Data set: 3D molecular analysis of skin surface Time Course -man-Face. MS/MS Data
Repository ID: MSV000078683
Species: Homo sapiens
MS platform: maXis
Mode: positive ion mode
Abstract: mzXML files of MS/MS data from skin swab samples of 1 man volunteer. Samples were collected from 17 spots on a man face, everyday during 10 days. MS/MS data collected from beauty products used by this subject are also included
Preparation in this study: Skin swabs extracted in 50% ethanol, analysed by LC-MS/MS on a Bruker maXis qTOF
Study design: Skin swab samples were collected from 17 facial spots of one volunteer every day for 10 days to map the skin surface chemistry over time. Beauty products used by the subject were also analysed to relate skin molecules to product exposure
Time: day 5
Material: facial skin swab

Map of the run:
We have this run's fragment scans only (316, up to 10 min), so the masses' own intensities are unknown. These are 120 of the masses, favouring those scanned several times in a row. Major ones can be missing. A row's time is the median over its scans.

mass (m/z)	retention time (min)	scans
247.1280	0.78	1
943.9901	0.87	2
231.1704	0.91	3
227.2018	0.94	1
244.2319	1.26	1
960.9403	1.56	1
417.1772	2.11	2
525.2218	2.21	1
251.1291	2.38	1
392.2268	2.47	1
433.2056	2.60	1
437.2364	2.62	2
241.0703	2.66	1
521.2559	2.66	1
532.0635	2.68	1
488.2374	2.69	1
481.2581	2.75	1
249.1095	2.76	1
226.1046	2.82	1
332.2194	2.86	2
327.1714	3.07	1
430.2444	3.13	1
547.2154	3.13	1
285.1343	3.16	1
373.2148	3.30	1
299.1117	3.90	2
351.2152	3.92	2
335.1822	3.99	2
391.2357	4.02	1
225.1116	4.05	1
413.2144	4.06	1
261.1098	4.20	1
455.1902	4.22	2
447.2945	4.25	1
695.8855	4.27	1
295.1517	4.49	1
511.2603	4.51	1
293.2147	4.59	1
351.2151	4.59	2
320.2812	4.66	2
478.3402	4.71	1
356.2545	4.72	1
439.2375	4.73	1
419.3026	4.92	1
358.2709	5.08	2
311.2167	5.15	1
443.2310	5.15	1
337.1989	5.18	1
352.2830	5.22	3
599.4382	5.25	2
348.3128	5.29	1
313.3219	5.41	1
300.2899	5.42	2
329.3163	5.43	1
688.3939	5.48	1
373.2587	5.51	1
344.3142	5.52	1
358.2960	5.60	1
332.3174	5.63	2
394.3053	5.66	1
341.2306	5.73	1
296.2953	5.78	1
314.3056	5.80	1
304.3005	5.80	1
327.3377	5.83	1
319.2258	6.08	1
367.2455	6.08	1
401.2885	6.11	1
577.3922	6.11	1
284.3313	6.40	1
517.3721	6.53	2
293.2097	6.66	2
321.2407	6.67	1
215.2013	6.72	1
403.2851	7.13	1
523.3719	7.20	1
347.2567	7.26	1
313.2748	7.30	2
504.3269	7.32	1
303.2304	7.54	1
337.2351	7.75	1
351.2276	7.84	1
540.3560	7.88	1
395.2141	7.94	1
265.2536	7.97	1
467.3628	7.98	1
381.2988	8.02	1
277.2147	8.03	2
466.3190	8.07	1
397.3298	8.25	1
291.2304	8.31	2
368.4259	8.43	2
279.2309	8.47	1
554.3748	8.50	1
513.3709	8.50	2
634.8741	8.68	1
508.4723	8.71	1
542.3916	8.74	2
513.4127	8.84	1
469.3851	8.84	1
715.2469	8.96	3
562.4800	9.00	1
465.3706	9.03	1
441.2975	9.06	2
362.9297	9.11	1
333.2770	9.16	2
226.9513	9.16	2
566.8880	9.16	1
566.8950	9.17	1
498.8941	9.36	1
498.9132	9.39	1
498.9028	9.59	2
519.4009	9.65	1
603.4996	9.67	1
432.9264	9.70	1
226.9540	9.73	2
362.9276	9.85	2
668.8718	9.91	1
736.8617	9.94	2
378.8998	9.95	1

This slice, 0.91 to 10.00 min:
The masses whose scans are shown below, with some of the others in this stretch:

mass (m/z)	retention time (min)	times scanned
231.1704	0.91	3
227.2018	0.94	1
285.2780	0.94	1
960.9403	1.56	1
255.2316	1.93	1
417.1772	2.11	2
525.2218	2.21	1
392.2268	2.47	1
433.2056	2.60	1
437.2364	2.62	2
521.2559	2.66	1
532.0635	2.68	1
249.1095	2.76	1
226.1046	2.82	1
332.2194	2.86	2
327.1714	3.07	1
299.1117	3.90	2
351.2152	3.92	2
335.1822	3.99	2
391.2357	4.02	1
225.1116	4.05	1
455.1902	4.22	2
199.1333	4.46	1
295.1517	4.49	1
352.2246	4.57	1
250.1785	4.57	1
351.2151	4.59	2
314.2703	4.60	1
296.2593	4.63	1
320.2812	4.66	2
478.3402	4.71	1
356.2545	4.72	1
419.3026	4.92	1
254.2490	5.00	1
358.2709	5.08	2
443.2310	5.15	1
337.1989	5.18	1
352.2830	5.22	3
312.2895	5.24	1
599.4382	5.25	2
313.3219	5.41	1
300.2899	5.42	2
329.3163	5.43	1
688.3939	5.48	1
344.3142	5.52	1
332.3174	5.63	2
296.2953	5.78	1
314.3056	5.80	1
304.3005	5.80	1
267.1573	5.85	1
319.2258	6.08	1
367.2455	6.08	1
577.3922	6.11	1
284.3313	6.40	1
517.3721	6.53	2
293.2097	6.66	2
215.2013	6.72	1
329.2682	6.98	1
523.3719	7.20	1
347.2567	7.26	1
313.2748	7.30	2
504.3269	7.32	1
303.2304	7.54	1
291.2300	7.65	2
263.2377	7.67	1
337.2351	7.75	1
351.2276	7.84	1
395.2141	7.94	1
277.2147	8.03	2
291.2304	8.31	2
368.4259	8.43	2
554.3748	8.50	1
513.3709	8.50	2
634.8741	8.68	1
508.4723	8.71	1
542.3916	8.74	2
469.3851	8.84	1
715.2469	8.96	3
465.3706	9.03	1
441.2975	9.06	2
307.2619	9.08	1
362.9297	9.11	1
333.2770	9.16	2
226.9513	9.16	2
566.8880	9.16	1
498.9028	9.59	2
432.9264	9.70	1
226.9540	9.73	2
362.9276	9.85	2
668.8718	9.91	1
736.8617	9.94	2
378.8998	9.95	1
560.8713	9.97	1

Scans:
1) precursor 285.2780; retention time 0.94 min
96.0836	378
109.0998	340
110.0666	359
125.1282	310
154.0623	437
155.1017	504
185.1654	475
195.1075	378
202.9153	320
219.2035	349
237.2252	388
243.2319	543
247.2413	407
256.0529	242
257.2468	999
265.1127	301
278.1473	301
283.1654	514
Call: Ion formula probably C18H37O2+. A better scan would help confirm this. Much of the strong signal is not assigned to this ion.

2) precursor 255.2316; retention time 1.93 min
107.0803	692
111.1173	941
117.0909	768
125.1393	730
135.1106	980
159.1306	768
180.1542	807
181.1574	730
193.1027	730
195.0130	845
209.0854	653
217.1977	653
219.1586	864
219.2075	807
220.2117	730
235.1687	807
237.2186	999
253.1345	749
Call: Ion formula probably C16H31O2+. Much of the strong signal is not assigned to this ion.

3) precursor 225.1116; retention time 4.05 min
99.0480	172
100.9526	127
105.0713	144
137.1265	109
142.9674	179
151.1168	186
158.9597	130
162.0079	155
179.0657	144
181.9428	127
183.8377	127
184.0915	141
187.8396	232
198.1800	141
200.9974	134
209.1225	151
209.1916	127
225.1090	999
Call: Ion formula probably C10H18NaO4+. Another ion of the same compound would help confirm this. Much of the strong signal is not assigned to this ion.

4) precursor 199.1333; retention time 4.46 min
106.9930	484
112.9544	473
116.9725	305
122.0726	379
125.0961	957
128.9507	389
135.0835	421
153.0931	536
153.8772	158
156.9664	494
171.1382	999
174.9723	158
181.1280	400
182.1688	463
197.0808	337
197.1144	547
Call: Ion formula probably C11H19O3+. Another ion of the same compound would help confirm this. Much of the strong signal is not assigned to this ion.

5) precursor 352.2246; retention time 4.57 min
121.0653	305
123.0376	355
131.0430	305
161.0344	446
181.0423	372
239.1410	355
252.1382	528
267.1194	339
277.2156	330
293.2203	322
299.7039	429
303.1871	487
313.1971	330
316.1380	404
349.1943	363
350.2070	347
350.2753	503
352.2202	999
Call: Ion formula probably C18H35KNO3+. Another ion of the same compound would help confirm this.

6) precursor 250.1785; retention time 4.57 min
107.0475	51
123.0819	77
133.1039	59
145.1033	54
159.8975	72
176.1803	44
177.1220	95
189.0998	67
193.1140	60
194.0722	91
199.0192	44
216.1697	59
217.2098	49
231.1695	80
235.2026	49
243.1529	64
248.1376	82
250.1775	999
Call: Ion formula probably C13H25NNaO2+. Another ion of the same compound would help confirm this.

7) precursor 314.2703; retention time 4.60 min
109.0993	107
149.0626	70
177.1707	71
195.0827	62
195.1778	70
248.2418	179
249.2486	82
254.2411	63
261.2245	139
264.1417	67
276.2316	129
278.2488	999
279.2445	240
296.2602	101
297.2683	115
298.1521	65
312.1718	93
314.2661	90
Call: Ion formula probably C18H36NO3+.
Fragment ions:
  314.2661 = precursor
  296.2602 = C18H34NO2+
  278.2488 = C18H32NO+

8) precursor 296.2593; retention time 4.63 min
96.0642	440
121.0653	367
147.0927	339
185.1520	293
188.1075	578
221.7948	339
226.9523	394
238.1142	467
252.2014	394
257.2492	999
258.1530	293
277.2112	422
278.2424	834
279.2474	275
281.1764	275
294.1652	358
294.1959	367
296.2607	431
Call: Ion formula probably C18H34NO2+. Another ion of the same compound would help confirm this. Much of the strong signal is not assigned to this ion.

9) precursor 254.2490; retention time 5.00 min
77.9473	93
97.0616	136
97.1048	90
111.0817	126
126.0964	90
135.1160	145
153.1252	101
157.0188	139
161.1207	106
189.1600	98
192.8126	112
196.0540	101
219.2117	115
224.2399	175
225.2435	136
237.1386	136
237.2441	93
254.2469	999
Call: Ion formula probably C16H32NO+. A better scan would help confirm this.

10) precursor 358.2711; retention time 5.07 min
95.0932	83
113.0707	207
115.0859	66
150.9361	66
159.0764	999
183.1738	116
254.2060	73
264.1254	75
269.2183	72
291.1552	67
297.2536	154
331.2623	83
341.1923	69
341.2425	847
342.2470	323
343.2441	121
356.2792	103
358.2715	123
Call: Likely formula C18H35N3O4 ([M+H]+, ion C18H36N3O4+). Class: Carboxylic acids and derivatives.
Fragment ions:
  358.2715 = precursor
  341.2425 = C18H33N2O4+
  331.2623 = C17H35N2O4+
  297.2536 = C17H33N2O2+
  183.1738 = C12H23O+
  159.0764 = C6H11N2O3+
  115.0859 = C5H11N2O+
  113.0707 = C5H9N2O+

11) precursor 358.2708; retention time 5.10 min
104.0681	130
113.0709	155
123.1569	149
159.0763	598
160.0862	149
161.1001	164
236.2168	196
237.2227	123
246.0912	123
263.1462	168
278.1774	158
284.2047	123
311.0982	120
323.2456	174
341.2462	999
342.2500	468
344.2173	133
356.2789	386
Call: Likely formula C18H35N3O4 ([M+H]+, ion C18H36N3O4+). A better scan would help confirm this.
Fragment ions:
  341.2462 = C18H33N2O4+
  237.2227 = C16H29O+
  160.0862 = C9H10N3+
  159.0763 = C6H11N2O3+
  113.0709 = C5H9N2O+

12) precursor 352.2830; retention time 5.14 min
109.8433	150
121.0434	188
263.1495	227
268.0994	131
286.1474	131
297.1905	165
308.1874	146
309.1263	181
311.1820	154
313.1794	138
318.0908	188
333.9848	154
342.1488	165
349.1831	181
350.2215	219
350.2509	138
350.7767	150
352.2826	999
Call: Ion formula probably C19H39NNaO3+. Another ion of the same compound would help confirm this. Much of the strong signal is not assigned to this ion.

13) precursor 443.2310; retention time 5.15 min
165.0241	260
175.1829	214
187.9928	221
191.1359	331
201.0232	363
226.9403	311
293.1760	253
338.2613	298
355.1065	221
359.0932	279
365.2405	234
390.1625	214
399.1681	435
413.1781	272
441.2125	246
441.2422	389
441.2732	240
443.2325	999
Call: Ion formula probably C28H31N2O3+. A better scan would help confirm this. Much of the strong signal is not assigned to this ion.

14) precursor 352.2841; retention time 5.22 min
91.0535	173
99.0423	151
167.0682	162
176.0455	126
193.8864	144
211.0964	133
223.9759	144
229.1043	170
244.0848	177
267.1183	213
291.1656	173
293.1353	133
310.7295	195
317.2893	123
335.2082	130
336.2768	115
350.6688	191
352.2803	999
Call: Ion formula probably C19H39NNaO3+. Another ion of the same compound would help confirm this.

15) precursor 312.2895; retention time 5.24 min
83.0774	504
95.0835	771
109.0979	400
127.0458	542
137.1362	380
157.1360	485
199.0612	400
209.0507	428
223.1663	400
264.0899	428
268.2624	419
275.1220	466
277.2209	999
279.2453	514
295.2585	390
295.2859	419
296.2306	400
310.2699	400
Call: Ion formula probably C19H38NO2+. Much of the strong signal is not assigned to this ion.

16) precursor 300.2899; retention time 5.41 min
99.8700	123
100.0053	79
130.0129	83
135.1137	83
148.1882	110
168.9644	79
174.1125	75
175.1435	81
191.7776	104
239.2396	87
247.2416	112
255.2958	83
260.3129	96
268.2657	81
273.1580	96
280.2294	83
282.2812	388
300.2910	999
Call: Ion formula probably C18H38NO2+.

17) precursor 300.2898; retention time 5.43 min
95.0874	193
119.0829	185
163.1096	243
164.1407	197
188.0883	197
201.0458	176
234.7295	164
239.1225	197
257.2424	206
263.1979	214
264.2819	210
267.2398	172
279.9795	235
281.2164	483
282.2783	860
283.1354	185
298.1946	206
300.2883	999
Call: Ion formula C18H38NO2+; adduct and structure open. Much of the strong signal is not assigned to this ion.

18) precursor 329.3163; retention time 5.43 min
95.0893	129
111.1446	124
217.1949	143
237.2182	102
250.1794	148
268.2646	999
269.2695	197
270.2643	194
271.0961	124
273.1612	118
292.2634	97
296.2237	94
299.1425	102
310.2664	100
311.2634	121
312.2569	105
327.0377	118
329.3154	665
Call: Ion formula probably C19H41N2O2+.

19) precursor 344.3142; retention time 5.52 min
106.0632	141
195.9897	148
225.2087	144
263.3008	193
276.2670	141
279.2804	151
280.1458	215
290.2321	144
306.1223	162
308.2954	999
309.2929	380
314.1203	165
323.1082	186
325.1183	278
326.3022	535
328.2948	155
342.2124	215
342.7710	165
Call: Ion formula probably C20H42NO3+. Much of the strong signal is not assigned to this ion.

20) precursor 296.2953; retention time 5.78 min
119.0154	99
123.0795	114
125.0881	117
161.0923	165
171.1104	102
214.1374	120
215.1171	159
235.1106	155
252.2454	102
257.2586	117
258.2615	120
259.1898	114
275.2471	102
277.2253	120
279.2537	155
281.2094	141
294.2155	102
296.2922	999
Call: Ion formula probably C19H38NO+. Another ion of the same compound would help confirm this.

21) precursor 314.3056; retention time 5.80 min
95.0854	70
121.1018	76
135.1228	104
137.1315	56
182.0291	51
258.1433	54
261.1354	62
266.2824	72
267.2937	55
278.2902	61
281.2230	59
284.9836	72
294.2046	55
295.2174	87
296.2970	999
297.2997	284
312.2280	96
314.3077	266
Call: Ion formula probably C19H40NO2+. A better scan would help confirm this.
Fragment ions:
  314.3077 = precursor
  296.2970 = C19H38NO+
  266.2824 = C18H36N+
  137.1315 = C10H17+
  121.1018 = C9H13+
  95.0854 = C7H11+

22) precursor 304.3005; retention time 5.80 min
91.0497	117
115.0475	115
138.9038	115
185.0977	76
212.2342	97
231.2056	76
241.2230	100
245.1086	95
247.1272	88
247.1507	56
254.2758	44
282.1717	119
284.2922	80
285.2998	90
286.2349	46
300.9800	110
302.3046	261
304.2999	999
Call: Ion formula probably C21H38N+. A better scan would help confirm this.

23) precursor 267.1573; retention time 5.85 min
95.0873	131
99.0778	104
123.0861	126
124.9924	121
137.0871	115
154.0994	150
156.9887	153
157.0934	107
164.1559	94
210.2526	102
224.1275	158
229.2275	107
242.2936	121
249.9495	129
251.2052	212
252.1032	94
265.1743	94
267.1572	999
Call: Ion formula probably C13H24NaO4+. Another ion of the same compound would help confirm this. Much of the strong signal is not assigned to this ion.

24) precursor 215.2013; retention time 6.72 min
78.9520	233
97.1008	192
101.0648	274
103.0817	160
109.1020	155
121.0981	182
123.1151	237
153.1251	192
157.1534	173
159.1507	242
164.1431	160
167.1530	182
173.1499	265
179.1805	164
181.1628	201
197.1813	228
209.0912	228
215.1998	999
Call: Ion formula probably C13H27O2+. A better scan would help confirm this. Much of the strong signal is not assigned to this ion.

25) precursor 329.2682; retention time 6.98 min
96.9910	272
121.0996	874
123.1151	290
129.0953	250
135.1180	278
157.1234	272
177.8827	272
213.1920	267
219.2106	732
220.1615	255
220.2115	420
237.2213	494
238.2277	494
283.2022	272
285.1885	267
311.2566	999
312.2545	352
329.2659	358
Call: Tentatively the lipid MG 16:1 (C19H36O4, [M+H]+). Much of the strong signal is not assigned to this ion.

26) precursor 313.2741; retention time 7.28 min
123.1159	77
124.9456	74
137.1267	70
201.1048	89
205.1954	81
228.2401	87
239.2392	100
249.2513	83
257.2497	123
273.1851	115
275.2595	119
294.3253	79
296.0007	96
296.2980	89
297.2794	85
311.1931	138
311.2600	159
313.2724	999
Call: Ion formula probably C19H37O3+. Another ion of the same compound would help confirm this.

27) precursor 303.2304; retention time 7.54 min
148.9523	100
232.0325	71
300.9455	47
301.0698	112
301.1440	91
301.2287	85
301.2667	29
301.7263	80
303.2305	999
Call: Ion formula probably C18H32NaO2+. Another ion of the same compound would help confirm this.

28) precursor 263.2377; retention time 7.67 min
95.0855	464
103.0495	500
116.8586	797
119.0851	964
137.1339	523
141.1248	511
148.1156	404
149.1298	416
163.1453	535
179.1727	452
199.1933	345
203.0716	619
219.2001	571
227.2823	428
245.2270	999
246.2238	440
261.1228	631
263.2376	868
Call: Ion formula probably C18H31O+. Much of the strong signal is not assigned to this ion.

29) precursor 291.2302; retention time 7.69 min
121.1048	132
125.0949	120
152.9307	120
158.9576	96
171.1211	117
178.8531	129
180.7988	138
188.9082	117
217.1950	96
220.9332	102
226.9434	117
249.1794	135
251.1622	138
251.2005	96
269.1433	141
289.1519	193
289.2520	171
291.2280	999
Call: Ion formula probably C17H32NaO2+. Another ion of the same compound would help confirm this. Much of the strong signal is not assigned to this ion.

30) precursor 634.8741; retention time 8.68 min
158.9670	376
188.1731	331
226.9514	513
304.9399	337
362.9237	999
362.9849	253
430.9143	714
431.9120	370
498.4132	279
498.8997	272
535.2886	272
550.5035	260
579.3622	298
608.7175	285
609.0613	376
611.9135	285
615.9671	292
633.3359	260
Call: Likely salt cluster ion.

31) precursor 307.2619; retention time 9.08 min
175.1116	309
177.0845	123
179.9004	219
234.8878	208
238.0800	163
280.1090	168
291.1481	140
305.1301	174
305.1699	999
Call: Ion formula C18H36NaO2+; adduct and structure open. Another ion of the same compound would help confirm this. Much of the strong signal is not assigned to this ion.

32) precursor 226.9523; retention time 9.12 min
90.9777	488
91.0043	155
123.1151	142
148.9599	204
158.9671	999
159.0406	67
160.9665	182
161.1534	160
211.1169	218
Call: Likely salt cluster ion.

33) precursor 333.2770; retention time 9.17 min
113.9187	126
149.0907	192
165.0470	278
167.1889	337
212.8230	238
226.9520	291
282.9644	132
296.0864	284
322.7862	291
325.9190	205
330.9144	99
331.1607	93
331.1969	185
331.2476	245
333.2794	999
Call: Ion formula probably C20H38NaO2+. Another ion of the same compound would help confirm this. Much of the strong signal is not assigned to this ion.

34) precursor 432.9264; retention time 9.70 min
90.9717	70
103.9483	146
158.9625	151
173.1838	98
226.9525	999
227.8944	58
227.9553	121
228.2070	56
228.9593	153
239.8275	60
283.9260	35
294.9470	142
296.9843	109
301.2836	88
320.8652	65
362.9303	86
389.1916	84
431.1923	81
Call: Likely inorganic or metal-containing ion.

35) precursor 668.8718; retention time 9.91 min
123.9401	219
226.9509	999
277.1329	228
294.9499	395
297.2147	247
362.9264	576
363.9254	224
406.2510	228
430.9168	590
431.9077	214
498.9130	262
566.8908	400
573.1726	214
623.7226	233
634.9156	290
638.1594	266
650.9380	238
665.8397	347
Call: Likely inorganic or metal-containing ion.

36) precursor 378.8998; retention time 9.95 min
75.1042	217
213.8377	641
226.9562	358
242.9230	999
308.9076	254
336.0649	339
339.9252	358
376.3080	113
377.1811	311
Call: Likely inorganic or metal-containing ion.

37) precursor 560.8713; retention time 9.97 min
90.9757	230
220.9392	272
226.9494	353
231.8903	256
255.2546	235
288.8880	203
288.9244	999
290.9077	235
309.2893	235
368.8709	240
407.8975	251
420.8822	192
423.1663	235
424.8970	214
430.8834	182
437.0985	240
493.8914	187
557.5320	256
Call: Likely inorganic or metal-containing ion.

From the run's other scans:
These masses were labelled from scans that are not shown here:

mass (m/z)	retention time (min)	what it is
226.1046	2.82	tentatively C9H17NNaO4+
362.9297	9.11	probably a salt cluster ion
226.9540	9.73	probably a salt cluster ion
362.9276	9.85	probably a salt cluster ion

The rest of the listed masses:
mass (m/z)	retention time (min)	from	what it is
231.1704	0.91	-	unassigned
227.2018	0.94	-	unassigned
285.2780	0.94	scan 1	tentatively C18H37O2+ (the spectrum may be mixed)
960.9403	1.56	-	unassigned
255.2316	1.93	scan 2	tentatively C16H31O2+ (the spectrum may be mixed)
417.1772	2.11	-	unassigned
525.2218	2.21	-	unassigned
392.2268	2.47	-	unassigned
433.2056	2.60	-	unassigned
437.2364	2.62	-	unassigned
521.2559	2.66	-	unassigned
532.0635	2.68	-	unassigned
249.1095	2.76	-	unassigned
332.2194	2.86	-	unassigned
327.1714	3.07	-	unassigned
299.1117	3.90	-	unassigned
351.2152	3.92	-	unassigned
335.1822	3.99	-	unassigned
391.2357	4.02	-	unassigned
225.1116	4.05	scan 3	tentatively C10H18NaO4+ (the spectrum may be mixed)
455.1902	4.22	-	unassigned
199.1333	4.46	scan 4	tentatively C11H19O3+ (the spectrum may be mixed)
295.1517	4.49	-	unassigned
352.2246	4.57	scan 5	tentatively C18H35KNO3+
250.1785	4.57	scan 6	tentatively C13H25NNaO2+
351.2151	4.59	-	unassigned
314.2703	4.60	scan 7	tentatively C18H36NO3+
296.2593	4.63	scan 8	tentatively C18H34NO2+ (the spectrum may be mixed)
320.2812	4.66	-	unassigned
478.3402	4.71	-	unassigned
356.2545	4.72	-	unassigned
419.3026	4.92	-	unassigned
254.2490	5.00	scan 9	tentatively C16H32NO+
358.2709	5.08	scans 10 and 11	probably C18H35N3O4 [M+H]+
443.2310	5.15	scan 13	tentatively C28H31N2O3+ (the spectrum may be mixed)
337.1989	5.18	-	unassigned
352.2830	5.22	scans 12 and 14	tentatively C19H39NNaO3+ (the spectrum may be mixed)
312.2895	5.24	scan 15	tentatively C19H38NO2+ (the spectrum may be mixed)
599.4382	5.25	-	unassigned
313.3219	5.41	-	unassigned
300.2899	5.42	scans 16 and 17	tentatively C18H38NO2+
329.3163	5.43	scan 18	tentatively C19H41N2O2+
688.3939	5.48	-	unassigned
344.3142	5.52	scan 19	tentatively C20H42NO3+ (the spectrum may be mixed)
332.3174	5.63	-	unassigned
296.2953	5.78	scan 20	tentatively C19H38NO+
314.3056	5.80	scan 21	tentatively C19H40NO2+
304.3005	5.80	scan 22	tentatively C21H38N+
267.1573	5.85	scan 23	tentatively C13H24NaO4+ (the spectrum may be mixed)
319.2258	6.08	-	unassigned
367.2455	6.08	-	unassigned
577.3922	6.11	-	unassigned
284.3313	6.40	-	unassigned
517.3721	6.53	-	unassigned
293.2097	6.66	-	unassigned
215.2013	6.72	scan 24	tentatively C13H27O2+ (the spectrum may be mixed)
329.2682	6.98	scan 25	tentatively MG 16:1, C19H36O4 [M+H]+ (the spectrum may be mixed)
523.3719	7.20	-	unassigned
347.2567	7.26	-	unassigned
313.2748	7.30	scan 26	tentatively C19H37O3+
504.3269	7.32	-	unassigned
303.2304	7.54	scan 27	tentatively C18H32NaO2+
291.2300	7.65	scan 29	tentatively C17H32NaO2+ (the spectrum may be mixed)
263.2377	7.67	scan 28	tentatively C18H31O+ (the spectrum may be mixed)
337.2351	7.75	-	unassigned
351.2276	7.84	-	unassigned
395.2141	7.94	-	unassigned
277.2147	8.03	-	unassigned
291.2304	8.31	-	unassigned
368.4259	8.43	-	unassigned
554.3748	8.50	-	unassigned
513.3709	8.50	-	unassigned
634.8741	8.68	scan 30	probably a salt cluster ion
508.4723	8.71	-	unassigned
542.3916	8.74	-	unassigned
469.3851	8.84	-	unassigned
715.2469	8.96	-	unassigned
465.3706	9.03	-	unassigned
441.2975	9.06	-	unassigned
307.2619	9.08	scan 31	probably C18H36NaO2+ (the spectrum may be mixed)
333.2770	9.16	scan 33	tentatively C20H38NaO2+ (the spectrum may be mixed)
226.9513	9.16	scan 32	probably a salt cluster ion
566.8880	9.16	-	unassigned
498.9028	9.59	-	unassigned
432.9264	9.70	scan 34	probably an inorganic or metal-containing ion
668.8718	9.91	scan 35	probably an inorganic or metal-containing ion
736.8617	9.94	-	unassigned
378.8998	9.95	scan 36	probably an inorganic or metal-containing ion
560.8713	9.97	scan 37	probably an inorganic or metal-containing ion